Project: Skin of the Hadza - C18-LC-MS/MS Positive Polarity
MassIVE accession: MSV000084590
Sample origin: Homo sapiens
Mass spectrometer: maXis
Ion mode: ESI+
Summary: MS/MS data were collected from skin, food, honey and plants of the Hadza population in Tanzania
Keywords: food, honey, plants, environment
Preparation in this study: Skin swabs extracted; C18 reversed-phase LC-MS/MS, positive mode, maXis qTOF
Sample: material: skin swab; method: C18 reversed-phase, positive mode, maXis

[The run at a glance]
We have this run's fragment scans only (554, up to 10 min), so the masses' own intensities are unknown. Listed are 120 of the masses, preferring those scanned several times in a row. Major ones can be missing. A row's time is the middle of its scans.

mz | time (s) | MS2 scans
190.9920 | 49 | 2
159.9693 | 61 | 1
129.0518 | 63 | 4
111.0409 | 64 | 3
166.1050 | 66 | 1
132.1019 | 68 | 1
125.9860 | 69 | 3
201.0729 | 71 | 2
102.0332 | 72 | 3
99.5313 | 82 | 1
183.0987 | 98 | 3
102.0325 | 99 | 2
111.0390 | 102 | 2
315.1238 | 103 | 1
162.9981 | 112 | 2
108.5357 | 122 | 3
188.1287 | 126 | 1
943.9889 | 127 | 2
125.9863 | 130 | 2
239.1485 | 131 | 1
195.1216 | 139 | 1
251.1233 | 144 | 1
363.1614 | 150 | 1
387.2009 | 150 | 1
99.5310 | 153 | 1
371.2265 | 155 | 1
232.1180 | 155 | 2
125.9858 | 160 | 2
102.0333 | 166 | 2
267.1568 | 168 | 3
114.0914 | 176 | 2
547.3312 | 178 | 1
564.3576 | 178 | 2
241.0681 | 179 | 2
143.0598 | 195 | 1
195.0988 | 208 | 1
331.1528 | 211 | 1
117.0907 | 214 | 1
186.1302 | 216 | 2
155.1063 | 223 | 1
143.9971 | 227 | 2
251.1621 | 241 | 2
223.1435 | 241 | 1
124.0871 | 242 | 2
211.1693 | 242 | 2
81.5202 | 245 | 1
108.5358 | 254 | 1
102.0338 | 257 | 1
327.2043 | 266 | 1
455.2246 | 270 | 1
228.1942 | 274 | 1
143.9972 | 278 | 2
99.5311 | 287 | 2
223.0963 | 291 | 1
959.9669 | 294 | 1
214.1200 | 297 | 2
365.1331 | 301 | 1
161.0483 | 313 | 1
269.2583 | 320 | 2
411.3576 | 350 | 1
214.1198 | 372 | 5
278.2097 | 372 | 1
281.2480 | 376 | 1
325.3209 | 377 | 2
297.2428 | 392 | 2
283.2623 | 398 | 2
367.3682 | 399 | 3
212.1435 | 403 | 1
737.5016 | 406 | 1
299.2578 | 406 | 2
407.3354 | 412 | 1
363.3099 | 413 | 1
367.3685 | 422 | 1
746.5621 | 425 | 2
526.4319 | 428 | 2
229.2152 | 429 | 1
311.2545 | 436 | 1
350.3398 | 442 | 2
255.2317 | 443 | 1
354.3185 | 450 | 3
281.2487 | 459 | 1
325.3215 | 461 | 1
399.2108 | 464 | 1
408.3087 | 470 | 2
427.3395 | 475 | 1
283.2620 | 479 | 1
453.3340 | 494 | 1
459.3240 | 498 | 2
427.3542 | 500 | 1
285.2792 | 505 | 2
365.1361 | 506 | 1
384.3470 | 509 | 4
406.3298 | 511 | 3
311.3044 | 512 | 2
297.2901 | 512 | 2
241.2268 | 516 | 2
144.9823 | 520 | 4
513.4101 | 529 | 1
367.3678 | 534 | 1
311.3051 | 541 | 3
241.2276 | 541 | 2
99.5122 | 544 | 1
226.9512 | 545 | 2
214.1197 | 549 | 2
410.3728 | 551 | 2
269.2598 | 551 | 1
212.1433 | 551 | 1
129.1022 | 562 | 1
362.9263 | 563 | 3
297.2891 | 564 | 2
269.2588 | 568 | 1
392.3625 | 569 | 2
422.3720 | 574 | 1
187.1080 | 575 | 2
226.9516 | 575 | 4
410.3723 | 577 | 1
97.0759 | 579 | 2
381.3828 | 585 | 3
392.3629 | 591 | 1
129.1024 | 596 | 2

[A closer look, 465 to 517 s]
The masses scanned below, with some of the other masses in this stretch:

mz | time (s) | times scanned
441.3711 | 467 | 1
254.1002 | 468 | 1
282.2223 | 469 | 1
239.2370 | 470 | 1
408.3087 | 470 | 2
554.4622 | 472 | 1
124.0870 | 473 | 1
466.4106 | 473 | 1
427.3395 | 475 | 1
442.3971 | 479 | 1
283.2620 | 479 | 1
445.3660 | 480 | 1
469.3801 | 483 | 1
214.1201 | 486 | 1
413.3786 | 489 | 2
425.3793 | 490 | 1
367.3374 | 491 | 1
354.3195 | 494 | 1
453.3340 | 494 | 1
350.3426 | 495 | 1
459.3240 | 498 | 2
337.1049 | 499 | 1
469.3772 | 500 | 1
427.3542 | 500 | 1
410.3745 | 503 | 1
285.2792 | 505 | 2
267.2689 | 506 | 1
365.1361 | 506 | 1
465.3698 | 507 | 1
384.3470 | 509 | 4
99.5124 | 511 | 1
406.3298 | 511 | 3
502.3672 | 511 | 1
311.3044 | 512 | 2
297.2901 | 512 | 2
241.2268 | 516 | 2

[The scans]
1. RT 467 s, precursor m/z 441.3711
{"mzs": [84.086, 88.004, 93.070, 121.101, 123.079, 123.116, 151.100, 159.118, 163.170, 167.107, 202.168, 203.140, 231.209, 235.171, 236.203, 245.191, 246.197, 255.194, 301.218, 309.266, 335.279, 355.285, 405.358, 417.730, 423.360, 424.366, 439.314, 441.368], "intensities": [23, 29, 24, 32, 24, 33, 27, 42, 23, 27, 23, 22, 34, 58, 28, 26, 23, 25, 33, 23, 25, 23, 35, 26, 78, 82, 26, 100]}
Precursor loses H2O to 423.360. Formula candidates: C25H49N2O4+, score 0.88. Top candidate: [M+H]+ of C25H48N2O4. Assuming C25H49N2O4+: fragment formulas: 423.360 C25H47N2O3+, 355.285 C21H39O4+, 236.203 C15H26NO+, 235.171 C15H23O2+, 231.209 C12H27N2O2+, 203.140 C9H19N2O3+, 167.107 C10H15O2+, 159.118 C12H15+, 123.116 C9H15+, 121.101 C9H13+, 93.070 C7H9+, 88.004 C2H2NO3+. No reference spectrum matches.

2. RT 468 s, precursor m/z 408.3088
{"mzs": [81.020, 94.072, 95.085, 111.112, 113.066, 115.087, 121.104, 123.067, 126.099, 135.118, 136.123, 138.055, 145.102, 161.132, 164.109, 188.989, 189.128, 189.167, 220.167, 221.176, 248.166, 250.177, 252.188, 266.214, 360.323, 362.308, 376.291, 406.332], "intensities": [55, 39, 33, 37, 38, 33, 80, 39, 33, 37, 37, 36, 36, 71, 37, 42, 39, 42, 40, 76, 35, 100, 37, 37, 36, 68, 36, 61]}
Ion formula probably C24H42NO4+. This scan alone may not settle the call.

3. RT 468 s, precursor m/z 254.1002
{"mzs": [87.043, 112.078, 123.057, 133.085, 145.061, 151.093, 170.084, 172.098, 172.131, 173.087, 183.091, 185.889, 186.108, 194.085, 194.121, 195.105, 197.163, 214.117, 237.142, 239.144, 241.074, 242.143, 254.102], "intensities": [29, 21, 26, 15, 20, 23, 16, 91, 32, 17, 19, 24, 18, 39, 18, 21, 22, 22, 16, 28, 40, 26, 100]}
Ion formula C10H17NNaO5+; adduct and structure open. This scan alone may not settle the call.

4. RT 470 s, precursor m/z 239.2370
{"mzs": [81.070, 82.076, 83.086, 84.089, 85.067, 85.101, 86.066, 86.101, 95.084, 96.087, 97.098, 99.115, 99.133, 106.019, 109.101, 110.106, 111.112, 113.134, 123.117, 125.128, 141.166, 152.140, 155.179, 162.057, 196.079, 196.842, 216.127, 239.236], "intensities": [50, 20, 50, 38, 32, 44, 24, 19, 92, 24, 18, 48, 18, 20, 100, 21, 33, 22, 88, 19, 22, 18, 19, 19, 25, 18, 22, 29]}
Ion formula probably C16H31O+. Some main peaks are unassigned, so the spectrum may be mixed.

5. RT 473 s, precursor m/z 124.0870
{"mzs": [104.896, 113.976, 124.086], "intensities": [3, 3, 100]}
Ion formula probably C6H10N3+. This scan alone may not settle the call.

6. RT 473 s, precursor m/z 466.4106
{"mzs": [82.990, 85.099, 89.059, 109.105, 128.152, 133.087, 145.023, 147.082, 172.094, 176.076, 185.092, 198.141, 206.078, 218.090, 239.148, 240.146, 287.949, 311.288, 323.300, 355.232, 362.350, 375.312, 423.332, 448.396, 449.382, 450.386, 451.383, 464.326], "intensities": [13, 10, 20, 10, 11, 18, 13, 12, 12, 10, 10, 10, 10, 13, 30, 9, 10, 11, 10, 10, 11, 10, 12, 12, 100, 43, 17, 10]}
Precursor loses NH3 to 449.382. Small ions: 89.059 C4H9O2+. Commonly read as 89.059 (polyethylene glycol unit), though other structures fit. Formula: undetermined. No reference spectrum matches.

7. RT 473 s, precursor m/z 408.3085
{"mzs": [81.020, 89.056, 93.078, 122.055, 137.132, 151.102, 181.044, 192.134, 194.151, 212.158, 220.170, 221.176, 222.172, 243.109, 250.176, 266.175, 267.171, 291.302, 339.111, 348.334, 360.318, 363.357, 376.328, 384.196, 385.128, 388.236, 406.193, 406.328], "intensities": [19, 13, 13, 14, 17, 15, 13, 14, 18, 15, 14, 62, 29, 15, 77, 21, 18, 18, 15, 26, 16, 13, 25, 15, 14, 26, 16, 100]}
Ion formula probably C24H42NO4+. This scan alone may not settle the call. Some main peaks are unassigned, so the spectrum may be mixed.

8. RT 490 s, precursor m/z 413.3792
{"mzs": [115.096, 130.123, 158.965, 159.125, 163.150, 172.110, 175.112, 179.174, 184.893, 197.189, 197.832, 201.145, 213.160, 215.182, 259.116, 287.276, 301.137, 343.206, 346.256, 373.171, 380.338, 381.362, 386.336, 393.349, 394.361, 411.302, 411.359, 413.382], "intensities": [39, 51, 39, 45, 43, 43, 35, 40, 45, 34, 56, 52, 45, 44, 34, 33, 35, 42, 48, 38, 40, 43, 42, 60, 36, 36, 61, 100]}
Ion formula probably C29H49O+. Some main peaks are unassigned, so the spectrum may be mixed.

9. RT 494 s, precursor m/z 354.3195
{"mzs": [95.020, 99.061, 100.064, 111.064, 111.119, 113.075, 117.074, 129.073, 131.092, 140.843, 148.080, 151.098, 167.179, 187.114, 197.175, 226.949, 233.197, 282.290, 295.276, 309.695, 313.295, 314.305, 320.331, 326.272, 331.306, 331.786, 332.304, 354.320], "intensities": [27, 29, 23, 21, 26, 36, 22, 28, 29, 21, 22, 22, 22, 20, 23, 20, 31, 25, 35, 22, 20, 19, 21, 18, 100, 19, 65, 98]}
Precursor loses H2S to 320.331. Small ions: 167.179 C12H23+. Formula: undetermined. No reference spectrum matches.

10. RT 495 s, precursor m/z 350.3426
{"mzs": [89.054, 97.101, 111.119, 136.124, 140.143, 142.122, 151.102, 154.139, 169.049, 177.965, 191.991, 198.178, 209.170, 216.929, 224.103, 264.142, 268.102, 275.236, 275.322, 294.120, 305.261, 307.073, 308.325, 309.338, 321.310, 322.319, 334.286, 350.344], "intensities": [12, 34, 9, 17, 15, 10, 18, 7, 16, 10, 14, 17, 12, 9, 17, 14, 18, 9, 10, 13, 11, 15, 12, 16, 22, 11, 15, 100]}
Ion formula probably C23H44NO+.

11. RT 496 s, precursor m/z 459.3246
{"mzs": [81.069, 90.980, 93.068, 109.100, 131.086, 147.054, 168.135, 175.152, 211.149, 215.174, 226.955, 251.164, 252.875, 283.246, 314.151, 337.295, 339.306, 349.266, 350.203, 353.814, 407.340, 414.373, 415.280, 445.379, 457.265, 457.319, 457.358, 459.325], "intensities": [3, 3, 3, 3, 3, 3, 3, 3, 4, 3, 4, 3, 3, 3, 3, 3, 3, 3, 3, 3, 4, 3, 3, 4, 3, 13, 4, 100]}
Small ions: 131.086 C10H11+. Formula: undetermined. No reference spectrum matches.

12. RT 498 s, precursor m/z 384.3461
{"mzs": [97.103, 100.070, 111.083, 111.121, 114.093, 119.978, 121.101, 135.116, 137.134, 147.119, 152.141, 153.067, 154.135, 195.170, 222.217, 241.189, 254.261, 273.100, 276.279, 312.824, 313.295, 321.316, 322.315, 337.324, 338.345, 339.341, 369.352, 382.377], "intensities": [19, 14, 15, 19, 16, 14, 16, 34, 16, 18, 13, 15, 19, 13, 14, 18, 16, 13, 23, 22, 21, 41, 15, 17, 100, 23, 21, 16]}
Ion formula probably C23H46NO3+. This scan alone may not settle the call.

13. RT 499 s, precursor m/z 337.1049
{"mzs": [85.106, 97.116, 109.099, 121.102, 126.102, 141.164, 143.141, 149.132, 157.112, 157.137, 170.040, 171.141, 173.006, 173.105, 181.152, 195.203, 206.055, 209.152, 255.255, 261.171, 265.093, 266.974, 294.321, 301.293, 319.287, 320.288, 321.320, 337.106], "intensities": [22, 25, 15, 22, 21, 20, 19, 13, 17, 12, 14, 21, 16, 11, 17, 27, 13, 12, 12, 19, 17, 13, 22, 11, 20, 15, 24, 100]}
Small ions: 141.164 C10H21+, 121.102 C9H13+. Formula: undetermined. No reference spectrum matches.

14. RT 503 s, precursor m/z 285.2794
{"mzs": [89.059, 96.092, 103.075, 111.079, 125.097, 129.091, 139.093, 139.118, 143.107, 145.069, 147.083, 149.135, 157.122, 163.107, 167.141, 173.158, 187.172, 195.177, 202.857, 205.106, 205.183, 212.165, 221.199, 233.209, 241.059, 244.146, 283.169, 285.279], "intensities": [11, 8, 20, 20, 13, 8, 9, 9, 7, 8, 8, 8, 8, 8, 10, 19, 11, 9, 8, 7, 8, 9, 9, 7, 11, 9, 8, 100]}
Ion formula probably C18H37O2+.

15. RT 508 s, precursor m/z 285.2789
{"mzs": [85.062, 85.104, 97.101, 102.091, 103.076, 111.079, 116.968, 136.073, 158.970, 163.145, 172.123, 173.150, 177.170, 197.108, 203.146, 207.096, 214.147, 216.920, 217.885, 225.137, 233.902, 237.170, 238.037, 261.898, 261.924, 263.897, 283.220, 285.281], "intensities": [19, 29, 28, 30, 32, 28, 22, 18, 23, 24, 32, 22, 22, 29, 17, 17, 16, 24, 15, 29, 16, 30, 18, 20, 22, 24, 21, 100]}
Ion formula probably C18H37O2+. Some main peaks are unassigned, so the spectrum may be mixed.

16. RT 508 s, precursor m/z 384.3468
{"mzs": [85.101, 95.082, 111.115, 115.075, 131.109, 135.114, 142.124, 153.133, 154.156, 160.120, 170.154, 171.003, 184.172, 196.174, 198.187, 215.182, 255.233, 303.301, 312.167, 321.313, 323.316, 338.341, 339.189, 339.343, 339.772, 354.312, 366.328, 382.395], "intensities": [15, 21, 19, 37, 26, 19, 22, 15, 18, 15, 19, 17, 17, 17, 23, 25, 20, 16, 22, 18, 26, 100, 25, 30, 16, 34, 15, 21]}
Ion formula probably C23H46NO3+.

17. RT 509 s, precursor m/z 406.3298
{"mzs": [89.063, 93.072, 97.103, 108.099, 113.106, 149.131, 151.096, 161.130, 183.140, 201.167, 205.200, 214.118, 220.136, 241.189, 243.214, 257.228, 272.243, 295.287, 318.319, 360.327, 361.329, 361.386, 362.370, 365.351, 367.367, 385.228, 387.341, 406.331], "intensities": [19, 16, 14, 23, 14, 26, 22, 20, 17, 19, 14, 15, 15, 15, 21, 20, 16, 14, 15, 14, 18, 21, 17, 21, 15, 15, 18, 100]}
Ion formula probably C25H44NO3+. This scan alone may not settle the call. Some main peaks are unassigned, so the spectrum may be mixed.

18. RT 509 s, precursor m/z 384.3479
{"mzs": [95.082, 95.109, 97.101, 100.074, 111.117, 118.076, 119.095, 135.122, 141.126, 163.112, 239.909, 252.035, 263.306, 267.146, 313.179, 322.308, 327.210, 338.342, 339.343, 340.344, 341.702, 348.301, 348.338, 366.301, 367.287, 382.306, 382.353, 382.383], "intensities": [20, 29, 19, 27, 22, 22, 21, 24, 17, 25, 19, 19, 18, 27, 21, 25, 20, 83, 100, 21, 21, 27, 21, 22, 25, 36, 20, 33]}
Ion formula probably C23H46NO3+. Some main peaks are unassigned, so the spectrum may be mixed.

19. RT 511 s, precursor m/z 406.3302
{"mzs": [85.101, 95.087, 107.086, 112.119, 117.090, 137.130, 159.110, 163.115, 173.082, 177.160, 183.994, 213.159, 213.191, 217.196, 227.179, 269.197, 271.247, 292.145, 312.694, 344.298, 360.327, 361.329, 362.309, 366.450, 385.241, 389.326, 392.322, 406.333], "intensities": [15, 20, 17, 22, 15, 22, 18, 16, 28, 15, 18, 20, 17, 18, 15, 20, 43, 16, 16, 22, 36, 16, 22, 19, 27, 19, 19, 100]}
Ion formula probably C25H44NO3+. This scan alone may not settle the call. Some main peaks are unassigned, so the spectrum may be mixed.

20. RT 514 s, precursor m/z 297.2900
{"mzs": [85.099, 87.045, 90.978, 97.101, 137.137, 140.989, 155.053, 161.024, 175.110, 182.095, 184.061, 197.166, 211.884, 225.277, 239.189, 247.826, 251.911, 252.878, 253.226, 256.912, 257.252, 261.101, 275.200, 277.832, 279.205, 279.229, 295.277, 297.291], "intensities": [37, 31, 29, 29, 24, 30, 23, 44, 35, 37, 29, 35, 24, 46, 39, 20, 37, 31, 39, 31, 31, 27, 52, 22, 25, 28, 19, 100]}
Small ions: 97.101 C7H13+, 87.045 C4H7O2+. Formula: undetermined. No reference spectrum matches.

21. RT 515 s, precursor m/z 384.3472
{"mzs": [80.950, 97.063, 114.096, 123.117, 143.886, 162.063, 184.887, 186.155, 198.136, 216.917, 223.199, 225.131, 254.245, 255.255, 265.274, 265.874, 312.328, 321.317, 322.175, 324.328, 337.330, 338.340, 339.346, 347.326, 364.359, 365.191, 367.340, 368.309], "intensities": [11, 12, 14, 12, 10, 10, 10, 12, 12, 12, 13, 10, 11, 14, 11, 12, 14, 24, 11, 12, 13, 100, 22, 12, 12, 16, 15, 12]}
Ion formula C23H46NO3+; adduct and structure open.

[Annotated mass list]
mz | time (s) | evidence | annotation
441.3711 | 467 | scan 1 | no label
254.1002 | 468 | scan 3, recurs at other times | probably C10H17NNaO5+ (perhaps background, or a peak's tail)
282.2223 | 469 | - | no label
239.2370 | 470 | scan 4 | tentatively C16H31O+ (the spectrum may be mixed)
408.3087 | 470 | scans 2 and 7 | tentatively C24H42NO4+
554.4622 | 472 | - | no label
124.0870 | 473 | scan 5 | tentatively C6H10N3+
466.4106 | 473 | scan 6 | no label
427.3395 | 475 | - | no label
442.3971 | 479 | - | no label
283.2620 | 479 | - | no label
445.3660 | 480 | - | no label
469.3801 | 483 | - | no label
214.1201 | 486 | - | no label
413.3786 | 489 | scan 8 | tentatively C29H49O+ (the spectrum may be mixed)
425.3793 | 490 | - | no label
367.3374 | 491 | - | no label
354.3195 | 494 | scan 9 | no label
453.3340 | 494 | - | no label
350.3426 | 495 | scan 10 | tentatively C23H44NO+
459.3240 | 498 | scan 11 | no label
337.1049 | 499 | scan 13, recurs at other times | no label (perhaps background, or a peak's tail)
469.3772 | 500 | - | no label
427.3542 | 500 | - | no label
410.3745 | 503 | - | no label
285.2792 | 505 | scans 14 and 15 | tentatively C18H37O2+
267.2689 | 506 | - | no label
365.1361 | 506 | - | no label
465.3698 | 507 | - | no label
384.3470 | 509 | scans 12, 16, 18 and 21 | tentatively C23H46NO3+
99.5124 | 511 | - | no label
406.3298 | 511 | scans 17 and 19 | tentatively C25H44NO3+ (the spectrum may be mixed)
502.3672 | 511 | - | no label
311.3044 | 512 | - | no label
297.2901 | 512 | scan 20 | no label
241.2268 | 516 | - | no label